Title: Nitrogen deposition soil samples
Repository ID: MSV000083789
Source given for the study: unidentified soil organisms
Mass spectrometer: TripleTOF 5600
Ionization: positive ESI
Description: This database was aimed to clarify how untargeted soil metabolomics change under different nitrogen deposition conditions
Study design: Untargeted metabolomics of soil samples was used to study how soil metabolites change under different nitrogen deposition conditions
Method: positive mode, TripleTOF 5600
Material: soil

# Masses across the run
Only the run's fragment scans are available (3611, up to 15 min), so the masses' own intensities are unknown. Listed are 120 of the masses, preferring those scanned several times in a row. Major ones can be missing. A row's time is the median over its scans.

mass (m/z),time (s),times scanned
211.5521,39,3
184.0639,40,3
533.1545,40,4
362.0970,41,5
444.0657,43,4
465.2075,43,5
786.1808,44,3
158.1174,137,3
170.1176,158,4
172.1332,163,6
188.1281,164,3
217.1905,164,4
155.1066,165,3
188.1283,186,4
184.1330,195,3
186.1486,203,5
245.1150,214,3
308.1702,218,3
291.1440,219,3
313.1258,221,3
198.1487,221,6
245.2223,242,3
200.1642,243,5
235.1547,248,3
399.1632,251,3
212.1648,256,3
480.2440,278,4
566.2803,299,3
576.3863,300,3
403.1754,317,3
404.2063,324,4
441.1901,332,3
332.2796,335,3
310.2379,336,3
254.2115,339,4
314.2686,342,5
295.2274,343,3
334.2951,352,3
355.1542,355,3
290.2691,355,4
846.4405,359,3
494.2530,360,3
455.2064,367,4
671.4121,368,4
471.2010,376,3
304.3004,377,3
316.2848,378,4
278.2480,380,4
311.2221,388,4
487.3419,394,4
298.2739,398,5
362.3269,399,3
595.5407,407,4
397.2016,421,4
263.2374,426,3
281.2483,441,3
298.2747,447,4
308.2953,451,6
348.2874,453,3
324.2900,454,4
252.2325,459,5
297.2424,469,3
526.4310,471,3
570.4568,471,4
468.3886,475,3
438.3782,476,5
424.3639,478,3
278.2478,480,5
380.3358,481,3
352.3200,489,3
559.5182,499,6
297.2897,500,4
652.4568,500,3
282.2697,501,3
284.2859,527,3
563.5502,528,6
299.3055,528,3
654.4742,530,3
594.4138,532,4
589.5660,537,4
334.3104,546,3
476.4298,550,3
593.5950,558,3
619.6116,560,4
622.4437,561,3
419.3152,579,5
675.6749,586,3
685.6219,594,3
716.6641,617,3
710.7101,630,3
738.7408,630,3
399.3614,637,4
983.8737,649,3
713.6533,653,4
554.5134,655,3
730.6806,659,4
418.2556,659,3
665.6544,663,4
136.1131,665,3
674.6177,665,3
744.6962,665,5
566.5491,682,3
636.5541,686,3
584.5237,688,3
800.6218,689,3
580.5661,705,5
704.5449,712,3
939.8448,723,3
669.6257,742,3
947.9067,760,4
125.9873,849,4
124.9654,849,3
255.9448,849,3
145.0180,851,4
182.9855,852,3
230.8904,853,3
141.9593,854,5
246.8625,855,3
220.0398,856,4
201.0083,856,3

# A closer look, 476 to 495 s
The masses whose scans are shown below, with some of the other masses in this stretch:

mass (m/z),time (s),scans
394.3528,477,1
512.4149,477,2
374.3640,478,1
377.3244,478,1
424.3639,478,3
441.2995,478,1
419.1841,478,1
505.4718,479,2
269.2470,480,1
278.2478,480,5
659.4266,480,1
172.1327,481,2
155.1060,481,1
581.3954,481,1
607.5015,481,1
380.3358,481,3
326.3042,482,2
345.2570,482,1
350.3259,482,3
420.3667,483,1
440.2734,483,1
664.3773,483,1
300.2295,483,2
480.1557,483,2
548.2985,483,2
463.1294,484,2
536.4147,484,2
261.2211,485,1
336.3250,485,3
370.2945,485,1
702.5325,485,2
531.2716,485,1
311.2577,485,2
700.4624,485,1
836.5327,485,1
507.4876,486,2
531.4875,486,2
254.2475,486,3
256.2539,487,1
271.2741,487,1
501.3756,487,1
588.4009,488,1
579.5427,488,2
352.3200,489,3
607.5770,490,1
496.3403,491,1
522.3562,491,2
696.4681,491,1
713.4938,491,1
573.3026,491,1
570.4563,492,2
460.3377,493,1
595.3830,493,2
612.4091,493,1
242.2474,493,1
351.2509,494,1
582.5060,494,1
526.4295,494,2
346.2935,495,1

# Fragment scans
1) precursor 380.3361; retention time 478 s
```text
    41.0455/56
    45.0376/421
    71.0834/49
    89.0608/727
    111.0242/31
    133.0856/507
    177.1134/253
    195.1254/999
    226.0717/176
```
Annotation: Composition C20H46NO5+; not identified further.

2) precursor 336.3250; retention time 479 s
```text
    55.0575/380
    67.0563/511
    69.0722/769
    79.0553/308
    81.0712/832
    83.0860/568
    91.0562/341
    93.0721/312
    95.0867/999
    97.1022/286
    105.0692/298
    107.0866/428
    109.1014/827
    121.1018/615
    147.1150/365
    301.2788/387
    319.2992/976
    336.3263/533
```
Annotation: A weak lead: FA 22:2 amide, C22H41NO, [M+H]+.
Peak formulas, by exact mass:
  m/z 336.3263 C22H42NO+ precursor
  m/z 319.2992 C22H39O+ loss of NH3
  m/z 121.1018 C9H13+
  m/z 109.1014 C8H13+
  m/z 107.0866 C8H11+
  m/z 105.0692 C8H9+
  m/z 97.1022 C7H13+
  m/z 95.0867 C7H11+
  m/z 83.0860 C6H11+
  m/z 81.0712 C6H9+
  m/z 79.0553 C6H7+

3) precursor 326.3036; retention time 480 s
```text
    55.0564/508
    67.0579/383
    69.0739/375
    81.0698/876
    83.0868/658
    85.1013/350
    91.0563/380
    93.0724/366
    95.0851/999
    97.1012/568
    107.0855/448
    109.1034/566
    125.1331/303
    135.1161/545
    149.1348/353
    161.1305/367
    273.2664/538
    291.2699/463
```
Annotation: Composition C20H40NO2+; not identified further.
Peak formulas, by exact mass:
  m/z 291.2699 C20H35O+ loss of H2O + NH3
  m/z 135.1161 C10H15+
  m/z 125.1331 C9H17+
  m/z 107.0855 C8H11+
  m/z 97.1012 C7H13+
  m/z 95.0851 C7H11+
  m/z 85.1013 C6H13+
  m/z 83.0868 C6H11+
  m/z 81.0698 C6H9+

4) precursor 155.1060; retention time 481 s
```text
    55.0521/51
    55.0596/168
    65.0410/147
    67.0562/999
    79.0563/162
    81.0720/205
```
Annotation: Best ion formula, uncertain: C9H15O2+. This ion alone may not settle the call. Much of the strong signal is not assigned to this ion.

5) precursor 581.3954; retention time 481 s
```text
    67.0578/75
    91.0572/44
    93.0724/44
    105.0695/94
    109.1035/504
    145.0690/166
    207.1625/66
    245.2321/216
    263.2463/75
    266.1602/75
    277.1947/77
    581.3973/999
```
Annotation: Best ion formula, uncertain: C33H55O8+. What was isolated is the M+2 isotope of that ion.

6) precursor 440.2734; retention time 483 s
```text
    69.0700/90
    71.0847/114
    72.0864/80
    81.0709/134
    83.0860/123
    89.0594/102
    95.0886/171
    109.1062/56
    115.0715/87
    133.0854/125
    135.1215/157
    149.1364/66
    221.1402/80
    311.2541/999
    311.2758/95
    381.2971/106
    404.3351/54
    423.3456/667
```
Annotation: By mass alone: 89.0594 C4H9O2+, 83.0860 C6H11+, 81.0709 C6H9+, 71.0847 C5H11+, 69.0700 C5H9+.

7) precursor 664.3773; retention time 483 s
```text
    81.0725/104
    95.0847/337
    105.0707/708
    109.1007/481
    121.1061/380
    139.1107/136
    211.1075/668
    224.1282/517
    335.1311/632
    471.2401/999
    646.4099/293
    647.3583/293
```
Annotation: Formula only (level 4): C39H46FN7O2, [M+H]+.
Peak formulas, by exact mass:
  m/z 647.3583 C39H44FN6O2+ loss of NH3
  m/z 109.1007 C8H13+
  m/z 95.0847 C7H11+

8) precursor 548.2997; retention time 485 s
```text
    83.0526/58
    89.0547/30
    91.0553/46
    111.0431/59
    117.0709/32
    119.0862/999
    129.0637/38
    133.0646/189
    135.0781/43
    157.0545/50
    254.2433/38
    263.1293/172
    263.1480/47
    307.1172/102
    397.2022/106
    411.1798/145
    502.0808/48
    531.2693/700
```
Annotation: C33H42NO6+; most likely C33H38O6 as [M+NH4]+. No structure assigned.
Peak formulas, by exact mass:
  m/z 411.1798 C24H27O6+ loss of C9H15N
  m/z 397.2022 C24H29O5+ loss of C9H13NO
  m/z 307.1172 C16H19O6+
  m/z 263.1480 C12H23O6+
  m/z 263.1293 C15H19O4+
  m/z 133.0646 C9H9O+
  m/z 119.0862 C9H11+
  m/z 111.0431 C6H7O2+
  m/z 91.0553 C7H7+

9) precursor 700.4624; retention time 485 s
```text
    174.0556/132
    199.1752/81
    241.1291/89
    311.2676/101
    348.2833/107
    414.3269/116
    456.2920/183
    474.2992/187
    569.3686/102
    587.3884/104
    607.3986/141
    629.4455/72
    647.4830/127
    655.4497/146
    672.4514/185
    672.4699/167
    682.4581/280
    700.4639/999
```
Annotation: Losses from the precursor: H2O to 682.4581, CO to 672.4699.

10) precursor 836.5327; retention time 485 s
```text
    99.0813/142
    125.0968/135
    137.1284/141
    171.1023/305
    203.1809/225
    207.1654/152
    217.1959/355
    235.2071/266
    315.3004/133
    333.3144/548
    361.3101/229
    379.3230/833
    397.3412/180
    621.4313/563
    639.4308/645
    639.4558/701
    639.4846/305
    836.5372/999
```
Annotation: Unassigned.

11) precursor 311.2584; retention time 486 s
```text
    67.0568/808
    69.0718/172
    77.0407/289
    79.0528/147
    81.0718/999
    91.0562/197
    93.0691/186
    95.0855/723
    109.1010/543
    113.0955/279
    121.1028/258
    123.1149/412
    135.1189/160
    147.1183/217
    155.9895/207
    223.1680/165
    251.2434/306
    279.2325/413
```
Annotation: Losses from the precursor: CH4O to 279.2325. By mass alone: 121.1028 C9H13+.

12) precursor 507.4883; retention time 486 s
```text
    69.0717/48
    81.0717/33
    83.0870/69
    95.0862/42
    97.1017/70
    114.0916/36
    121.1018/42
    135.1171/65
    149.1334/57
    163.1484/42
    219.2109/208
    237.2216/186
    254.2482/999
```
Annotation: Composition C32H63N2O2+; not identified further.
Peak formulas, by exact mass:
  m/z 254.2482 C16H32NO+
  m/z 237.2216 C16H29O+
  m/z 219.2109 C16H27+
  m/z 163.1484 C12H19+
  m/z 149.1334 C11H17+
  m/z 135.1171 C10H15+
  m/z 121.1018 C9H13+
  m/z 97.1017 C7H13+
  m/z 95.0862 C7H11+
  m/z 83.0870 C6H11+

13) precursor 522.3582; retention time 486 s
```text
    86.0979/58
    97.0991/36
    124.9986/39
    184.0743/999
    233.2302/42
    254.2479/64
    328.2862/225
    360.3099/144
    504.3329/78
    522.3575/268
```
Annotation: Composition C26H53NO7P+; not identified further.
Peak formulas, by exact mass:
  m/z 522.3575 C26H53NO7P+ precursor
  m/z 360.3099 C20H42NO4+ loss of C6H11O3P
  m/z 328.2862 C19H38NO3+ loss of C7H15O4P
  m/z 254.2479 C16H32NO+
  m/z 86.0979 C5H12N+

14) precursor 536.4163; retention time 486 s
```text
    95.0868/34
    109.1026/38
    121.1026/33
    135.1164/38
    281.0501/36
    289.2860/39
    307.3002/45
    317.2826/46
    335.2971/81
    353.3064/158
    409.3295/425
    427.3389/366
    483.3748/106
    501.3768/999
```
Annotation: C28H58NO8+; most likely C28H54O8 as [M+NH4]+. No structure assigned. Likely class: Glycerolipids.
Peak formulas, by exact mass:
  m/z 501.3768 C28H53O7+ loss of H2O + NH3
  m/z 427.3389 C25H47O5+
  m/z 409.3295 C25H45O4+
Candidates for C28H54O8 [M+NH4]+, with the chance of each:
  O=C(CCCCCCCCCCCCCCCCCCCCC(=O)OCC(O)CO)OCC(O)CO (in silico) 0.15
  O=C(CCCCCCCCCCCCCCCCCCCCC(=O)OC(CO)CO)OC(CO)CO (in silico) 0.05
  CC(C)CCCCCCCCCCCCCCCC(CC(=O)OCC(O)CO)C(=O)OCC(O)CO 0.05
  other 0.75

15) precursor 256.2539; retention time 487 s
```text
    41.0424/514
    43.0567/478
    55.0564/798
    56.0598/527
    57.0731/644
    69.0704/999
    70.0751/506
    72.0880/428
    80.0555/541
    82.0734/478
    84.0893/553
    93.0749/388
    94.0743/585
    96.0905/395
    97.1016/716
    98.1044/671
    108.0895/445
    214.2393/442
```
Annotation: Unknown.

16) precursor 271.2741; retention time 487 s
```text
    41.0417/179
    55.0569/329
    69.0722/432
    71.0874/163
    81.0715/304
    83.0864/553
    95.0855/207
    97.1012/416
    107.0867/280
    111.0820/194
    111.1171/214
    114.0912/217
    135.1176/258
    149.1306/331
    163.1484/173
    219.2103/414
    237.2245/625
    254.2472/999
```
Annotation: C16H35N2O+; most likely C16H34N2O as [M+H]+. No structure assigned. Likely class: Fatty Acyls.
Peak formulas, by exact mass:
  m/z 254.2472 C16H32NO+ loss of NH3
  m/z 135.1176 C10H15+
  m/z 114.0912 C6H12NO+ loss of C10H23N
  m/z 111.1171 C8H15+ loss of C8H20N2O
  m/z 111.0820 C7H11O+
  m/z 107.0867 C8H11+
  m/z 97.1012 C7H13+ loss of C9H22N2O
  m/z 95.0855 C7H11+
  m/z 83.0864 C6H11+ loss of C10H24N2O
  m/z 81.0715 C6H9+
Candidates for C16H34N2O [M+H]+, with the chance of each:
  16-aminohexadecanamide, NCCCCCCCCCCCCCCCC(N)=O 0.16
  other 0.84

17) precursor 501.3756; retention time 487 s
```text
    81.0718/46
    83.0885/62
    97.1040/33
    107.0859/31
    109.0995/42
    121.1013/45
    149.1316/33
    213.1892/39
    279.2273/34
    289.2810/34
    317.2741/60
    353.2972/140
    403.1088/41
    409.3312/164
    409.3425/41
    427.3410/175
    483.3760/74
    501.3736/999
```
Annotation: By mass alone: 107.0859 C8H11+.

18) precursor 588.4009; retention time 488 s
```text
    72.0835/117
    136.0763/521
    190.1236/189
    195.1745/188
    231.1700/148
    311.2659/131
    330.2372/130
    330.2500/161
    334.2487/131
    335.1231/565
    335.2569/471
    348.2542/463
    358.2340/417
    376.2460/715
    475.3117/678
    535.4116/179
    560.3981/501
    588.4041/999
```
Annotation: Formula candidates: C33H54N3O6+ 0.10.

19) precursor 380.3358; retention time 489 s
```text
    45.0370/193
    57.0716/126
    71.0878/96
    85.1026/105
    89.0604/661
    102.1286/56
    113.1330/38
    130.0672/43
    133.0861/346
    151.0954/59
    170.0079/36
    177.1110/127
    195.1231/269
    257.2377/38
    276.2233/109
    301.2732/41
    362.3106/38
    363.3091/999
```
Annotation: Likely 3,6,9,12-Tetraoxatetracosan-1-ol, CCCCCCCCCCCCOCCOCCOCCOCCO or a close isomer (C20H42O5, [M+NH4]+). Likely class: Organooxygen compounds.
Peak formulas, by exact mass:
  m/z 363.3091 C20H43O5+ loss of NH3
  m/z 301.2732 C18H37O3+
  m/z 195.1231 C8H19O5+ loss of C12H27N
  m/z 151.0954 C6H15O4+
  m/z 85.1026 C6H13+
  m/z 57.0716 C4H9+

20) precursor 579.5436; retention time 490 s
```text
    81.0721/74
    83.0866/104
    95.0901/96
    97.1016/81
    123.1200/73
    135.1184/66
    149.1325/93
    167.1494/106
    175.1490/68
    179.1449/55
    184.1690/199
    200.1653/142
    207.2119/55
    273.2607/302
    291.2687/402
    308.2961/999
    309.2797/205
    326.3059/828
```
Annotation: Formula candidates: C36H71N2O3+ 0.18. By mass alone: 135.1184 C10H15+, 97.1016 C7H13+, 83.0866 C6H11+.

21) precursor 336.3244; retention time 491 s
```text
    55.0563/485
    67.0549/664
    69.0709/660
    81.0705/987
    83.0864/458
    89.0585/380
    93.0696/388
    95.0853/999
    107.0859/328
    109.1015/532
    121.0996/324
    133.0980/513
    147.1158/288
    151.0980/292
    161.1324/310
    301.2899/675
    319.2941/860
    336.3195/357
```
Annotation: Composition C22H42NO+; not identified further.
Peak formulas, by exact mass:
  m/z 301.2899 C22H37+ loss of H2O + NH3
  m/z 161.1324 C12H17+
  m/z 147.1158 C11H15+
  m/z 109.1015 C8H13+
  m/z 107.0859 C8H11+
  m/z 95.0853 C7H11+
  m/z 93.0696 C7H9+
  m/z 83.0864 C6H11+
  m/z 81.0705 C6H9+
  m/z 69.0709 C5H9+
  m/z 67.0549 C5H7+

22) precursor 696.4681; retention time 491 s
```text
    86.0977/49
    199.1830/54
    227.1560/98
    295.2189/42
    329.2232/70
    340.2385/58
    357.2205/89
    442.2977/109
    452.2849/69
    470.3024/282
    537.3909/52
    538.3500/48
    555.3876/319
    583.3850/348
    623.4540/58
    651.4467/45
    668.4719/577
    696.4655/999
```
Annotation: Best ion formula, uncertain: C33H71KNO11+. This ion alone may not settle the call.

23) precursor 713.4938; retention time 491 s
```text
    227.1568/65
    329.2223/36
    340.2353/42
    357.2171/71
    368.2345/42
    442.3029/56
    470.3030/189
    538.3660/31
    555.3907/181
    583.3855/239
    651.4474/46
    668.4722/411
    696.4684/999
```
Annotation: Formula candidates: C38H69N2O10+ 0.35. Losses from the precursor: NH3 to 696.4684, CH3NO to 668.4722.

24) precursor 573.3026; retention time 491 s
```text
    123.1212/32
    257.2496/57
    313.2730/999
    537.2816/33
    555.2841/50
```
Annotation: A weak lead: LPI 16:0, C25H49O12P, [M+H]+.
Peak formulas, by exact mass:
  m/z 313.2730 C19H37O3+
  m/z 257.2496 C16H33O2+

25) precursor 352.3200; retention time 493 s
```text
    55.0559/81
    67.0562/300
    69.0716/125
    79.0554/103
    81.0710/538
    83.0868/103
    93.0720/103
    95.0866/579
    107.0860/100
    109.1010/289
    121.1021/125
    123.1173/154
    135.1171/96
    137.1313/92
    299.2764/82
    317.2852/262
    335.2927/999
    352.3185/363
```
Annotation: Composition C22H42NO2+; not identified further.
Peak formulas, by exact mass:
  m/z 352.3185 C22H42NO2+ precursor
  m/z 335.2927 C22H39O2+ loss of NH3
  m/z 317.2852 C22H37O+ loss of H2O + NH3
  m/z 299.2764 C22H35+ loss of 2 H2O + NH3
  m/z 137.1313 C10H17+
  m/z 135.1171 C10H15+
  m/z 123.1173 C9H15+
  m/z 121.1021 C9H13+
  m/z 109.1010 C8H13+
  m/z 107.0860 C8H11+
  m/z 95.0866 C7H11+
  m/z 83.0868 C6H11+
  m/z 81.0710 C6H9+
  m/z 79.0554 C6H7+
  m/z 69.0716 C5H9+
  m/z 55.0559 C4H7+

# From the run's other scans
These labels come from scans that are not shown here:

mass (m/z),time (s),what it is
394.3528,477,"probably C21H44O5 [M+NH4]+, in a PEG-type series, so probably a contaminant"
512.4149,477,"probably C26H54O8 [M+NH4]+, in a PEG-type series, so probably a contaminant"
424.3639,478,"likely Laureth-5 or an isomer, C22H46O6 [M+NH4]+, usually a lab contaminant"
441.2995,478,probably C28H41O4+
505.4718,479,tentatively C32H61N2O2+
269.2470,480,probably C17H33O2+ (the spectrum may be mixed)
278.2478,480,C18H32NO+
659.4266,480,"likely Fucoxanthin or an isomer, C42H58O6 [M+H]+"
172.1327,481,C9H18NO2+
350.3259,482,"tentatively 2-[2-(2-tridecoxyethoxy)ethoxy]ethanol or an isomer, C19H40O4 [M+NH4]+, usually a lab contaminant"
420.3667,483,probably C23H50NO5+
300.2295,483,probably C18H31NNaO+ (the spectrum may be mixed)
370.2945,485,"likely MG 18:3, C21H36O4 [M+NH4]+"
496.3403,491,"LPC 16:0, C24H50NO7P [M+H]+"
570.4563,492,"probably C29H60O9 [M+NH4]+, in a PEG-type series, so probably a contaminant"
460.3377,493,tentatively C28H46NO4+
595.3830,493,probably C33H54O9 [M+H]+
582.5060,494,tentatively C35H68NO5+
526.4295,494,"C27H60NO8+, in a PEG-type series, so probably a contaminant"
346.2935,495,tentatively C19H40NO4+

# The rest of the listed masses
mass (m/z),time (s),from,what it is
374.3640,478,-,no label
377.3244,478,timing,"probably [M+H]+ of the molecule that gives 394.3528 (C21H44O5), in a PEG-type series, so probably a contaminant"
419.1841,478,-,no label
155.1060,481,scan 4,tentatively C9H15O2+ (the spectrum may be mixed)
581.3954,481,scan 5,perhaps an isotope peak of C33H55O8+
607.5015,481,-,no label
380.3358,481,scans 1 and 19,"likely 3,6,9,12-Tetraoxatetracosan-1-ol or an isomer, C20H42O5 [M+NH4]+, usually a lab contaminant"
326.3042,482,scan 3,C20H40NO2+
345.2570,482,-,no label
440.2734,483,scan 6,no label
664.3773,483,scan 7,probably C39H46FN7O2 [M+H]+
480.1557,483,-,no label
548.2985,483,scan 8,probably C33H38O6 [M+NH4]+
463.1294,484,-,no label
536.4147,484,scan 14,probably C28H54O8 [M+NH4]+
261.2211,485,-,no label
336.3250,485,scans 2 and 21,"tentatively FA 22:2 amide, C22H41NO [M+H]+, usually a lab contaminant"
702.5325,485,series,"likely a PEG-type polymer or detergent, in a series with steps of C2H4O"
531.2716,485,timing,probably [M+H]+ of the molecule that gives 548.2985 (C33H38O6)
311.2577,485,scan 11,no label
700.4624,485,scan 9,no label
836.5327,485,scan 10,no label
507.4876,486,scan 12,C32H63N2O2+
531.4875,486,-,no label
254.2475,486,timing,probably [M+H-NH3]+ of the molecule that gives 271.2741 (C16H34N2O)
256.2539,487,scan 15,no label
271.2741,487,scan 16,probably C16H34N2O [M+H]+
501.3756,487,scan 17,no label
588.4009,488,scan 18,no label
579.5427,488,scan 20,no label
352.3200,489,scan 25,C22H42NO2+
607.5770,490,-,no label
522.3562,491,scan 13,C26H53NO7P+
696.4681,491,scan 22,tentatively C33H71KNO11+
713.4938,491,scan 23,no label
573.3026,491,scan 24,"tentatively LPI 16:0, C25H49O12P [M+H]+"
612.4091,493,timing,probably [M+NH4]+ of the molecule that gives 595.3830 (C33H54O9)
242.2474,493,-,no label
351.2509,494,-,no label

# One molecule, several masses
- At 477 s, 2 masses probably come from one molecule, C21H44O5, in a PEG-type series, so probably a contaminant: 394.3528 [M+NH4]+ and 377.3244 [M+H]+.
- At 483 s, 2 masses probably come from one molecule, C33H38O6: 548.2985 [M+NH4]+ and 531.2716 [M+H]+.
- At 487 s, 2 masses probably come from one molecule, C16H34N2O: 271.2741 [M+H]+ and 254.2475 [M+H-NH3]+.
- At 493 s, 2 masses probably come from one molecule, C33H54O9: 595.3830 [M+H]+ and 612.4091 [M+NH4]+.